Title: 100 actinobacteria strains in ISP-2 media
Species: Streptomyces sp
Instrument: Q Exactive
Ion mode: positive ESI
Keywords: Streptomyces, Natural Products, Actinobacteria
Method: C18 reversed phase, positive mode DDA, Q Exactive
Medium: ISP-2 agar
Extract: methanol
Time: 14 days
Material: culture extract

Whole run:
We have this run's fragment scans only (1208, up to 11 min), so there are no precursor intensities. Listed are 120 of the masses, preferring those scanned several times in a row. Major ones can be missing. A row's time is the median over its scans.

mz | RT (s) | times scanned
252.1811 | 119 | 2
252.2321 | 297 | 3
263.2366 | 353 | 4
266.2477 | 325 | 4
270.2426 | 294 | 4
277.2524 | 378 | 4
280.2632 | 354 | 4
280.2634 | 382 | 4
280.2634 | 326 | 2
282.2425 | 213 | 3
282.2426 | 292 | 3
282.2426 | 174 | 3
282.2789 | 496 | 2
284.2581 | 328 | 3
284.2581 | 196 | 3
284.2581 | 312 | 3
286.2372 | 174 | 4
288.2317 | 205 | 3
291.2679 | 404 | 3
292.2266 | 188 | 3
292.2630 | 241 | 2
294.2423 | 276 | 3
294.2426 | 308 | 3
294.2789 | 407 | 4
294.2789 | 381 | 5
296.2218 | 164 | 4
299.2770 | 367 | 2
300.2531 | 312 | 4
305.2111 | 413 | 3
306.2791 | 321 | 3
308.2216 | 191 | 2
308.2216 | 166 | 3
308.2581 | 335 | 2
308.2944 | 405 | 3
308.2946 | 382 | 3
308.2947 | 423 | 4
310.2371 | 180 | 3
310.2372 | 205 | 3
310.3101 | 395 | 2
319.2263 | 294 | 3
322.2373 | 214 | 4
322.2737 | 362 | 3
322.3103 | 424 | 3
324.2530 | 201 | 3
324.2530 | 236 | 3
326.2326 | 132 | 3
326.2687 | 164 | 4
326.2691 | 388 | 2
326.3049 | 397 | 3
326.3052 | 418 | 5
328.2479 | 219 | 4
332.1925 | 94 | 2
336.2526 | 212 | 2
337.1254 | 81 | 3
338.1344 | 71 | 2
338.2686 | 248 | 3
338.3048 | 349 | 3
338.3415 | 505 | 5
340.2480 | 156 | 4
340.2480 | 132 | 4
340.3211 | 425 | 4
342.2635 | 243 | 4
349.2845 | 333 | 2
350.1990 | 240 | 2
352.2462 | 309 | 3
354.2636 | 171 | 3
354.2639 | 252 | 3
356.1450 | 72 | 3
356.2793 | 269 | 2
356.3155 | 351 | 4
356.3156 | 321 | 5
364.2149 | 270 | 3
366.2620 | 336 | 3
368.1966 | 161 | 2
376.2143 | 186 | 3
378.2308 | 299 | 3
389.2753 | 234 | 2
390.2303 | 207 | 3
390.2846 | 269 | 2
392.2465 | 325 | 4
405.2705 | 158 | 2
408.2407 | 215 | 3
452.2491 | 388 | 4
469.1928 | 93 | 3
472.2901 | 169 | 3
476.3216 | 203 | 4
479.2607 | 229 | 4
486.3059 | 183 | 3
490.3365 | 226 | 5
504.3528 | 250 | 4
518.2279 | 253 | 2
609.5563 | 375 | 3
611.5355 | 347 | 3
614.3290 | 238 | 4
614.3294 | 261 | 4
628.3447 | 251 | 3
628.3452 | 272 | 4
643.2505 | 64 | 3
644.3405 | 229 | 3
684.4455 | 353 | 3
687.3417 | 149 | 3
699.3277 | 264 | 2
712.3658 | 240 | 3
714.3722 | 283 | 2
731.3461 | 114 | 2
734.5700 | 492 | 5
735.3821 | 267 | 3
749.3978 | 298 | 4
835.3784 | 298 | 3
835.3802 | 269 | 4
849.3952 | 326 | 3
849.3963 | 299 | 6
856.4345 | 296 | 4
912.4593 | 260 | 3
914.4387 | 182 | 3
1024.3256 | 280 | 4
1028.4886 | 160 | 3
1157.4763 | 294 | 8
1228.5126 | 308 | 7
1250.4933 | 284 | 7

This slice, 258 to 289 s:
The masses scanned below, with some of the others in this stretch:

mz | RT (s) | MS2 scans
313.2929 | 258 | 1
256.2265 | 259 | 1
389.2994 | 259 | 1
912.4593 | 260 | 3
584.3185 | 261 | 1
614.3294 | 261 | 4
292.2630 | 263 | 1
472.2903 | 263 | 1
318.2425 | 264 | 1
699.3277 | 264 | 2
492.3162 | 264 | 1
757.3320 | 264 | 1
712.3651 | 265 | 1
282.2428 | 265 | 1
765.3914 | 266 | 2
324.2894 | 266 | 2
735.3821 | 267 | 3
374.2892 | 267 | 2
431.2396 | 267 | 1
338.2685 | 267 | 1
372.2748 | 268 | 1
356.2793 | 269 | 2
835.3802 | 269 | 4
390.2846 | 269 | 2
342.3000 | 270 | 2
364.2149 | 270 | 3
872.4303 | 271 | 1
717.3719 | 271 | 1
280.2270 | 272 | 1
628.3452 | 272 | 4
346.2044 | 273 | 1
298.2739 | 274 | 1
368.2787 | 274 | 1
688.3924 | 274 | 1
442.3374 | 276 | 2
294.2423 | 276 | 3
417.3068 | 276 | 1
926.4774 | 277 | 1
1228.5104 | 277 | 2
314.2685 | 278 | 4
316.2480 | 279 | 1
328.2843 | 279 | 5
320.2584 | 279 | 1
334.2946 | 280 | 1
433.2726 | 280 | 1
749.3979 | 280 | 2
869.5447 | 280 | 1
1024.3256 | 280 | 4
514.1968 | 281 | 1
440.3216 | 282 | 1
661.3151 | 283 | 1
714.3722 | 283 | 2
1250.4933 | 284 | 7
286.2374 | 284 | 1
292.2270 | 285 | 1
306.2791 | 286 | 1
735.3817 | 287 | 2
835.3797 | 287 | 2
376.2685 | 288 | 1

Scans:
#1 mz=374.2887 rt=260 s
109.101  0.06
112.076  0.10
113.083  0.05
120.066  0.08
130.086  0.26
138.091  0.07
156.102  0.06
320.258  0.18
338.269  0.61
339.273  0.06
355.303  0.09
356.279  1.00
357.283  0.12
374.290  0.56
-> C20H40NO5+; most likely C20H39NO5 as [M+H]+. No structure assigned.
Assigned peaks:
m/z 374.290 precursor
m/z 356.279 C20H38NO4+ loss of H2O
m/z 338.269 C20H36NO3+ loss of 2 H2O
m/z 320.258 C20H34NO2+ loss of 3 H2O
m/z 156.102 C8H14NO2+
m/z 138.091 C8H12NO+
m/z 130.086 C6H12NO2+
m/z 120.066 C4H10NO3+
m/z 112.076 C6H10NO+
m/z 109.101 C8H13+

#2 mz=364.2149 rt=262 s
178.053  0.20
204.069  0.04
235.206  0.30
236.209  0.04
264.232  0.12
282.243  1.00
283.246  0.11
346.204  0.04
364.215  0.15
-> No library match. Formula candidates: C17H34NO5S+, score 0.87. Top candidate: [M+H]+ of C17H33NO5S. Under C17H34NO5S+: fragments: 346.204 C17H32NO4S+, 282.243 C17H32NO2+, 264.232 C17H30NO+, 235.206 C16H27O+, 204.069 C8H14NO3S+, 178.053 C6H12NO3S+.

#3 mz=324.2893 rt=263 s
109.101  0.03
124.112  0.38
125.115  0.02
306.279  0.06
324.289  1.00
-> The ion is C20H38NO2+.
Assigned peaks:
m/z 324.289 precursor
m/z 306.279 C20H36NO+ loss of H2O
m/z 124.112 C8H14N+
m/z 109.101 C8H13+

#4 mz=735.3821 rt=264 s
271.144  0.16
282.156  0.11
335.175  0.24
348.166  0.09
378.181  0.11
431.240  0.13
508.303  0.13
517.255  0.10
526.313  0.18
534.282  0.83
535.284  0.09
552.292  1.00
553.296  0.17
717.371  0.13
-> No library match. Formula candidates: C36H55N4O12+, score 0.14. Precursor loses H2O to 717.371.

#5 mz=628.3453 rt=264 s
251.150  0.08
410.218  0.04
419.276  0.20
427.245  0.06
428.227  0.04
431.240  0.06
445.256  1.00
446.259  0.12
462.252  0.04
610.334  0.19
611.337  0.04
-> Best ion formula, uncertain: C31H46N7O7+. Class: Carboxylic acids and derivatives.
Assigned peaks:
m/z 610.334 C31H44N7O6+ loss of H2O
m/z 445.256 C22H33N6O4+
m/z 431.240 C21H31N6O4+

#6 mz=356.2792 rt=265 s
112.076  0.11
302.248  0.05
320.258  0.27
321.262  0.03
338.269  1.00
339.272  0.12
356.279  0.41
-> Elutes with scan 1, and the two masses fit one molecule, C20H39NO5, as [M+H]+ there and [M+H-H2O]+ here. The ion is then C20H38NO4+.
Assigned peaks:
m/z 356.279 precursor
m/z 338.269 C20H36NO3+ loss of H2O
m/z 320.258 C20H34NO2+ loss of 2 H2O
m/z 302.248 C20H32NO+ loss of 3 H2O
m/z 112.076 C6H10NO+

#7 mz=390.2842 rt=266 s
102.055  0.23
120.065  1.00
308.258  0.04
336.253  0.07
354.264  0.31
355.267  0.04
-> Best ion formula, uncertain: C20H40NO6+.
Assigned peaks:
m/z 354.264 C20H36NO4+ loss of 2 H2O
m/z 336.253 C20H34NO3+ loss of 3 H2O
m/z 120.065 C4H10NO3+
m/z 102.055 C4H8NO2+
Candidates for C20H39NO6 [M+H]+, with the chance of each:
CC(O)C(NC(=O)CCCCCCCC(O)CCCCCCCO)C(=O)O (in silico), p=0.08
CC(O)C(NC(=O)CCCCCCCCC(O)CCCCCCO)C(=O)O (in silico), p=0.04
CC(O)C(NC(=O)CC(O)CCCCCCCCCCCCCO)C(=O)O (in silico), p=0.03
not listed, p=0.85

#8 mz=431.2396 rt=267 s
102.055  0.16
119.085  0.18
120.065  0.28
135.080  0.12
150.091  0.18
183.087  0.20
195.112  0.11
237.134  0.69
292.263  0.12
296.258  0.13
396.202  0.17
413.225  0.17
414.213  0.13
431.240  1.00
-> Best ion formula, uncertain: C21H31N6O4+. This scan alone may not settle the call.
Assigned peaks:
m/z 431.240 precursor
m/z 414.213 C21H28N5O4+ loss of NH3
m/z 396.202 C21H26N5O3+ loss of H2O + NH3
m/z 237.134 C11H17N4O2+
m/z 195.112 C10H15N2O2+
m/z 183.087 C7H11N4O2+
m/z 150.091 C9H12NO+
m/z 135.080 C9H11O+
m/z 120.065 C4H10NO3+
m/z 119.085 C9H11+
m/z 102.055 C4H8NO2+

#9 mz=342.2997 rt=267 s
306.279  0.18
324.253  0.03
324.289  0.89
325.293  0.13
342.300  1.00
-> C20H40NO3+; most likely C20H39NO3 as [M+H]+. No structure assigned.
Assigned peaks:
m/z 342.300 precursor
m/z 324.289 C20H38NO2+ loss of H2O
m/z 306.279 C20H36NO+ loss of 2 H2O

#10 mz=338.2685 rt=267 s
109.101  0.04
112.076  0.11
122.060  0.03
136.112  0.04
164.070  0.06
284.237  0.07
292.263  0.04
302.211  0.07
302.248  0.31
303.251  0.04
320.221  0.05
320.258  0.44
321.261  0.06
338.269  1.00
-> Elutes with scan 1, and together they fit one molecule, C20H39NO5, as [M+H]+ there and [M+H-2H2O]+ here. The ion is then C20H36NO3+.
Assigned peaks:
m/z 338.269 precursor
m/z 320.258 C20H34NO2+ loss of H2O
m/z 302.248 C20H32NO+ loss of 2 H2O
m/z 292.263 C19H34NO+ loss of CH2O2
m/z 284.237 C20H30N+ loss of 3 H2O
m/z 164.070 C9H10NO2+
m/z 136.112 C9H14N+
m/z 122.060 C7H8NO+
m/z 112.076 C6H10NO+
m/z 109.101 C8H13+

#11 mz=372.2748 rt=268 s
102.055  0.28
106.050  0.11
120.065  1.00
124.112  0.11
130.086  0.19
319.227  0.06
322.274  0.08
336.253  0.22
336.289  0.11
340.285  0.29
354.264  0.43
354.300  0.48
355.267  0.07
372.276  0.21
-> C20H38NO5+; most likely C20H37NO5 as [M+H]+. No structure assigned.
Assigned peaks:
m/z 372.276 precursor
m/z 354.264 C20H36NO4+ loss of H2O
m/z 336.253 C20H34NO3+ loss of 2 H2O
m/z 319.227 C20H31O3+ loss of 2 H2O + NH3
m/z 130.086 C6H12NO2+
m/z 124.112 C8H14N+
m/z 120.065 C4H10NO3+
m/z 106.050 C3H8NO3+
m/z 102.055 C4H8NO2+

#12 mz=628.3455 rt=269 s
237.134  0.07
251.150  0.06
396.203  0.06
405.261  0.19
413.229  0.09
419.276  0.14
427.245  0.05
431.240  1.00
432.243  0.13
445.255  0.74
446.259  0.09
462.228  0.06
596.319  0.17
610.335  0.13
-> Best ion formula, uncertain: C31H46N7O7+. This scan alone may not settle the call.
Assigned peaks:
m/z 610.335 C31H44N7O6+ loss of H2O
m/z 596.319 C30H42N7O6+ loss of CH4O
m/z 445.255 C22H33N6O4+
m/z 431.240 C21H31N6O4+

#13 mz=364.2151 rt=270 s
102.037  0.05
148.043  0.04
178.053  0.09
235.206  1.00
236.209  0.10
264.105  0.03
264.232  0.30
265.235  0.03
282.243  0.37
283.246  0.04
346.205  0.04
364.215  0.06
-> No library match. Formula candidates: C17H34NO5S+, score 0.87. Top candidate: [M+H]+ of C17H33NO5S. Under C17H34NO5S+: assigned ions: 346.205 C17H32NO4S+, 282.243 C17H32NO2+, 264.232 C17H30NO+, 235.206 C16H27O+, 178.053 C6H12NO3S+, 148.043 C5H10NO2S+, 102.037 C4H8NS+.

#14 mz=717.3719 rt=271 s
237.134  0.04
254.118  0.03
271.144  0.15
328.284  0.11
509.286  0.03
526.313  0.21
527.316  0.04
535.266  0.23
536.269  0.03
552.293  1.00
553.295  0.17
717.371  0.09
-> Best ion formula, uncertain: C37H49N8O7+.
Assigned peaks:
m/z 717.371 precursor
m/z 535.266 C28H35N6O5+
m/z 328.284 C19H38NO3+
m/z 271.144 C16H19N2O2+

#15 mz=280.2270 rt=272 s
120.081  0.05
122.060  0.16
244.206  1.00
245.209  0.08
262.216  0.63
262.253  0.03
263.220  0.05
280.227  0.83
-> The ion is C17H30NO2+.
Assigned peaks:
m/z 280.227 precursor
m/z 262.216 C17H28NO+ loss of H2O
m/z 244.206 C17H26N+ loss of 2 H2O
m/z 122.060 C7H8NO+
m/z 120.081 C8H10N+

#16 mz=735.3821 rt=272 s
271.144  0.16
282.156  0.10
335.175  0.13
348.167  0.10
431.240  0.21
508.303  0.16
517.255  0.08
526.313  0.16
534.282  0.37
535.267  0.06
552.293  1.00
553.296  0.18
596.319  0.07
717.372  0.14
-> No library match. Formula candidates: C36H55N4O12+, score 0.12. Precursor loses H2O to 717.372.

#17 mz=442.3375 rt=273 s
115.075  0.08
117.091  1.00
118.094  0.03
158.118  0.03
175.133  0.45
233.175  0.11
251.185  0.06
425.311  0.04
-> [M+NH4]+ of C21H44O8, probably PPG (7), CC(O)COC(C)COC(C)COC(C)COC(C)COC(C)COC(C)CO. Class: Organooxygen compounds.
Assigned peaks:
m/z 425.311 C21H45O8+ loss of NH3
m/z 251.185 C12H27O5+
m/z 233.175 C12H25O4+
m/z 175.133 C9H19O3+
m/z 117.091 C6H13O2+
m/z 115.075 C6H11O2+
Candidates for C21H44O8 [M+NH4]+, with the chance of each:
PPG (7), CC(O)COC(C)COC(C)COC(C)COC(C)COC(C)COC(C)CO, p=0.76
CC(O)COCC(C)OCC(C)OCC(C)OCC(C)OCC(C)OCC(C)O, p=0.04
not listed, p=0.20

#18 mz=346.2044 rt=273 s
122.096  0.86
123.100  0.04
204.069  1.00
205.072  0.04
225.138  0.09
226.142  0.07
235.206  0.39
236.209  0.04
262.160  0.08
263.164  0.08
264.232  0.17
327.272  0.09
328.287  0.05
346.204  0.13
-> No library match. Formula candidates: C17H32NO4S+, score 0.52. Under C17H32NO4S+: assigned product ions: 264.232 C17H30NO+, 263.164 C16H23O3+, 235.206 C16H27O+, 204.069 C8H14NO3S+, 122.096 C8H12N+.

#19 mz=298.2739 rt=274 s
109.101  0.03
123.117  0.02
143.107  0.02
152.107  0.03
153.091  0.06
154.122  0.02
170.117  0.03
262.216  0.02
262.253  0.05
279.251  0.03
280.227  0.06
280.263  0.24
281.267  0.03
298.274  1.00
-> C18H36NO2+; most likely C18H35NO2 as [M+H]+. No structure assigned.
Assigned peaks:
m/z 298.274 precursor
m/z 280.263 C18H34NO+ loss of H2O
m/z 262.253 C18H32N+ loss of 2 H2O
m/z 170.117 C9H16NO2+
m/z 154.122 C9H16NO+
m/z 153.091 C9H13O2+
m/z 152.107 C9H14NO+
m/z 143.107 C8H15O2+
m/z 123.117 C9H15+
m/z 109.101 C8H13+
Candidates for C18H35NO2 [M+H]+, with the chance of each:
Cassine, CC(=O)CCCCCCCCCCC1CCC(O)C(C)N1, p=0.07
Lepadin D, CCCC(O)CCCCC1CCCC2NC(C)C(O)CC12, p=0.04
8-(3-octylaziridin-2-yl)octanoic acid, CCCCCCCCC1NC1CCCCCCCC(=O)O, p=0.04
18-aminooctadec-2-enoic acid, NCCCCCCCCCCCCCCCC=CC(=O)O, p=0.04
not listed, p=0.81

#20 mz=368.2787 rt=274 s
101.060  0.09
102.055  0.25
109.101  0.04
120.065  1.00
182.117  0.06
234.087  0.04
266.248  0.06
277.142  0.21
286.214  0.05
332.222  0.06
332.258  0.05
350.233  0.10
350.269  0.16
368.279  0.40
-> The ion is C21H38NO4+. Class: Carboxylic acids and derivatives.
Assigned peaks:
m/z 368.279 precursor
m/z 350.269 C21H36NO3+ loss of H2O
m/z 332.258 C21H34NO2+ loss of 2 H2O
m/z 266.248 C17H32NO+
m/z 182.117 C10H16NO2+
m/z 120.065 C4H10NO3+
m/z 109.101 C8H13+
m/z 102.055 C4H8NO2+
m/z 101.060 C5H9O2+

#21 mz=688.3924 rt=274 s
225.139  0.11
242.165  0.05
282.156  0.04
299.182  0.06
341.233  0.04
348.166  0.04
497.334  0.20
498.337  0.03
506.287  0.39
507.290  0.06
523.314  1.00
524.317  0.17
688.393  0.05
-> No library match. No confident formula.

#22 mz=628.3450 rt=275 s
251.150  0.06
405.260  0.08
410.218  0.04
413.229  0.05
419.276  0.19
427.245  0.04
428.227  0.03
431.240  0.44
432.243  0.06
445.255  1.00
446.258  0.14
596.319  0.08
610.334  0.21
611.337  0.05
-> Best ion formula, uncertain: C31H46N7O7+. Class: Carboxylic acids and derivatives.
Assigned peaks:
m/z 610.334 C31H44N7O6+ loss of H2O
m/z 596.319 C30H42N7O6+ loss of CH4O
m/z 445.255 C22H33N6O4+
m/z 431.240 C21H31N6O4+

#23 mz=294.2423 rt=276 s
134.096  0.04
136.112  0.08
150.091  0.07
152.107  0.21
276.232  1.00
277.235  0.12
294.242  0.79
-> The ion is C18H32NO2+.
Assigned peaks:
m/z 294.242 precursor
m/z 276.232 C18H30NO+ loss of H2O
m/z 152.107 C9H14NO+
m/z 150.091 C9H12NO+
m/z 136.112 C9H14N+

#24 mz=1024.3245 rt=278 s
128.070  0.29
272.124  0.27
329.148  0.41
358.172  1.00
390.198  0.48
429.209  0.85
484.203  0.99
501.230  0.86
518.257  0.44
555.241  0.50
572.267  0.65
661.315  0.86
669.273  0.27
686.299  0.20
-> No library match. No confident formula.

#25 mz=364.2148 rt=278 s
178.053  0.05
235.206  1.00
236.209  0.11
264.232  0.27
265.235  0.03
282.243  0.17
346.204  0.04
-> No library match. Formula candidates: C17H34NO5S+, score 0.46.

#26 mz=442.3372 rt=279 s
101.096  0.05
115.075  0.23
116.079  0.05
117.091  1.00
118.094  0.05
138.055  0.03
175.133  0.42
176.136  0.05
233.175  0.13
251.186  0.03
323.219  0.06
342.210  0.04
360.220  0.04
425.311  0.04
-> [M+NH4]+ of C21H44O8, probably PPG (7), CC(O)COC(C)COC(C)COC(C)COC(C)COC(C)COC(C)CO.
Assigned peaks:
m/z 425.311 C21H45O8+ loss of NH3
m/z 233.175 C12H25O4+
m/z 175.133 C9H19O3+
m/z 117.091 C6H13O2+
m/z 115.075 C6H11O2+
m/z 101.096 C6H13O+
Candidates for C21H44O8 [M+NH4]+, with the chance of each:
PPG (7), CC(O)COC(C)COC(C)COC(C)COC(C)COC(C)COC(C)CO, p=0.73
CC(O)COCC(C)OCC(C)OCC(C)OCC(C)OCC(C)OCC(C)O, p=0.04
not listed, p=0.23

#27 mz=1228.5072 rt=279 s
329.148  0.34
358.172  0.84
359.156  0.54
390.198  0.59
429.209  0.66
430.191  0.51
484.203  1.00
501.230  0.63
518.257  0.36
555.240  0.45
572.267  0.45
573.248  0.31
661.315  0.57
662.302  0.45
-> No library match. No confident formula.

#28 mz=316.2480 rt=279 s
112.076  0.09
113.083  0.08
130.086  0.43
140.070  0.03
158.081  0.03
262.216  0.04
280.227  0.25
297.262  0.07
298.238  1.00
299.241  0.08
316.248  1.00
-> The ion is C17H34NO4+.
Assigned peaks:
m/z 316.248 precursor
m/z 298.238 C17H32NO3+ loss of H2O
m/z 280.227 C17H30NO2+ loss of 2 H2O
m/z 130.086 C6H12NO2+
m/z 112.076 C6H10NO+

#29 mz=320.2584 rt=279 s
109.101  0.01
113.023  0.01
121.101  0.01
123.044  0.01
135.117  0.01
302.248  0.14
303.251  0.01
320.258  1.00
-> C20H34NO2+; most likely C20H33NO2 as [M+H]+. No structure assigned.
Assigned peaks:
m/z 320.258 precursor
m/z 302.248 C20H32NO+ loss of H2O
m/z 135.117 C10H15+
m/z 123.044 C7H7O2+
m/z 109.101 C8H13+

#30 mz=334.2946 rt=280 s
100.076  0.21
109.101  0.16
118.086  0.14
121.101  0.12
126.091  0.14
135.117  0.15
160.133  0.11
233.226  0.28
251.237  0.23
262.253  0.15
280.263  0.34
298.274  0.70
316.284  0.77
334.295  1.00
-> C18H40NO4+; most likely C18H39NO4 as [M+H]+. No structure assigned.
Assigned peaks:
m/z 334.295 precursor
m/z 316.284 C18H38NO3+ loss of H2O
m/z 298.274 C18H36NO2+ loss of 2 H2O
m/z 280.263 C18H34NO+ loss of 3 H2O
m/z 262.253 C18H32N+
m/z 251.237 C17H31O+
m/z 233.226 C17H29+
m/z 160.133 C8H18NO2+
m/z 135.117 C10H15+
m/z 126.091 C7H12NO+
m/z 121.101 C9H13+
m/z 118.086 C5H12NO2+
m/z 109.101 C8H13+
m/z 100.076 C5H10NO+

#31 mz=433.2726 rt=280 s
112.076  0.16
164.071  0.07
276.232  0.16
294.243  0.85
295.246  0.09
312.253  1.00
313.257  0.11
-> Best ion formula, uncertain: C21H41N2O5S+.
Assigned peaks:
m/z 312.253 C18H34NO3+
m/z 294.243 C18H32NO2+
m/z 276.232 C18H30NO+
m/z 164.071 C9H10NO2+
m/z 112.076 C6H10NO+

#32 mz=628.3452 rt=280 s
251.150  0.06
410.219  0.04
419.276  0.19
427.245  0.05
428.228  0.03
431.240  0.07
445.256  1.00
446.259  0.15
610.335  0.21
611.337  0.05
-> Best ion formula, uncertain: C31H46N7O7+. Class: Carboxylic acids and derivatives.
Assigned peaks:
m/z 610.335 C31H44N7O6+ loss of H2O
m/z 445.256 C22H33N6O4+
m/z 431.240 C21H31N6O4+

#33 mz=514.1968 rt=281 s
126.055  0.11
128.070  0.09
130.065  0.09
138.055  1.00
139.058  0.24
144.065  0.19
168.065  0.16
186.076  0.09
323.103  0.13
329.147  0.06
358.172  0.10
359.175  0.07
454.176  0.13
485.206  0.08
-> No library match. Formula candidates: C29H28N3O6+, score 0.45. Precursor loses C2H4O2 to 454.176. Small ions: 144.065 C6H10NO3+, 130.065 C9H8N+.

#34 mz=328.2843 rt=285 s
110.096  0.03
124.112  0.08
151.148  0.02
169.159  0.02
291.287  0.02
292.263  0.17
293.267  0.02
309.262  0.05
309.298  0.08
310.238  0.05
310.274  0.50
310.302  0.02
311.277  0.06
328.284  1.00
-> C19H38NO3+; most likely C19H37NO3 as [M+H]+. No structure assigned.
Assigned peaks:
m/z 328.284 precursor
m/z 310.274 C19H36NO2+ loss of H2O
m/z 292.263 C19H34NO+ loss of 2 H2O
m/z 124.112 C8H14N+
m/z 110.096 C7H12N+

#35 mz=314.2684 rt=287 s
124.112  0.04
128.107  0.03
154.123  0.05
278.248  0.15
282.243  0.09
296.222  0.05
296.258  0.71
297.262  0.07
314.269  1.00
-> The ion is C18H36NO3+.
Assigned peaks:
m/z 314.269 precursor
m/z 296.258 C18H34NO2+ loss of H2O
m/z 282.243 C17H32NO2+ loss of CH4O
m/z 278.248 C18H32NO+ loss of 2 H2O
m/z 154.123 C9H16NO+
m/z 128.107 C7H14NO+
m/z 124.112 C8H14N+

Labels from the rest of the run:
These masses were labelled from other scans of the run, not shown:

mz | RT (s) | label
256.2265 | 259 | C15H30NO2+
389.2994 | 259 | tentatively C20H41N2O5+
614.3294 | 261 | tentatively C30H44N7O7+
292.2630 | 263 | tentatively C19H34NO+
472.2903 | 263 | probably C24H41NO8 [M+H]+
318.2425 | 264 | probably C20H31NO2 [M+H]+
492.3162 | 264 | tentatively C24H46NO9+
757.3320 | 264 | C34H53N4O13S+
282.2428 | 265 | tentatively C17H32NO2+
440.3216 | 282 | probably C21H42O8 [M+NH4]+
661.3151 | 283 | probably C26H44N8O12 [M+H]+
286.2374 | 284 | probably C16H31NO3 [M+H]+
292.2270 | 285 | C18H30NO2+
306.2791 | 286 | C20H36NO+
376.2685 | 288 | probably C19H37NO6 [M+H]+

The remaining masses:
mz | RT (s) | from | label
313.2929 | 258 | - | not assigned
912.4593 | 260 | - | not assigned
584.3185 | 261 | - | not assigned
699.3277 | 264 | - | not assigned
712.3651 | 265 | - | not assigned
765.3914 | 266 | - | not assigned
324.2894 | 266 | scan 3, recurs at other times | C20H38NO2+ (perhaps background, or a peak's tail)
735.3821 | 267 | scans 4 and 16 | not assigned
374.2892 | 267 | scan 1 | probably C20H39NO5 [M+H]+
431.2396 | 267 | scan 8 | tentatively C21H31N6O4+
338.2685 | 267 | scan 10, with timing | probably [M+H-2H2O]+ of the molecule that gives 374.2892 (C20H39NO5)
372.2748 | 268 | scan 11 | probably C20H37NO5 [M+H]+
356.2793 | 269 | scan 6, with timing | probably [M+H-H2O]+ of the molecule that gives 374.2892 (C20H39NO5)
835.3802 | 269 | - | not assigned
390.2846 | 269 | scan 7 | tentatively C20H40NO6+
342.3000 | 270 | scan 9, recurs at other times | probably C20H39NO3 [M+H]+ (perhaps background, or a peak's tail)
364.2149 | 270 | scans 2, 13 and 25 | not assigned
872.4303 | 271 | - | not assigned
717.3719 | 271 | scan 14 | tentatively C37H49N8O7+
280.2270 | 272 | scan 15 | C17H30NO2+
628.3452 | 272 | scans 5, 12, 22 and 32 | tentatively C31H46N7O7+
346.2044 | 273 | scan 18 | not assigned
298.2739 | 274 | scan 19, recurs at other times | probably C18H35NO2 [M+H]+ (perhaps background, or a peak's tail)
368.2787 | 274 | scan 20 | C21H38NO4+
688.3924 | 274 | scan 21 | not assigned
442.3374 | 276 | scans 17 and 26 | likely PPG (7), C21H44O8 [M+NH4]+, usually a lab contaminant
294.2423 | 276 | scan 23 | C18H32NO2+
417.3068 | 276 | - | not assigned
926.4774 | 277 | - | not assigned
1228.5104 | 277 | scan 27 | not assigned
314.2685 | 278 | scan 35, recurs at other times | C18H36NO3+ (perhaps background, or a peak's tail)
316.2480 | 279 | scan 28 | C17H34NO4+
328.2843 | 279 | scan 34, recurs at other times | probably C19H37NO3 [M+H]+ (perhaps background, or a peak's tail)
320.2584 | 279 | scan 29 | probably C20H33NO2 [M+H]+
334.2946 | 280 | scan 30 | probably C18H39NO4 [M+H]+
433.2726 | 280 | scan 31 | tentatively C21H41N2O5S+
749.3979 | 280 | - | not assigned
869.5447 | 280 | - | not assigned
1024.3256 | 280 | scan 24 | not assigned
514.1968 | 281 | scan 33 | not assigned
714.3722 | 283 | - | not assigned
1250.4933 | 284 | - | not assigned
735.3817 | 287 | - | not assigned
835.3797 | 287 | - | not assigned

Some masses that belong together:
- At 267 s, 3 masses probably come from one molecule, C20H39NO5: 374.2892 [M+H]+, 356.2793 [M+H-H2O]+ and 338.2685 [M+H-2H2O]+.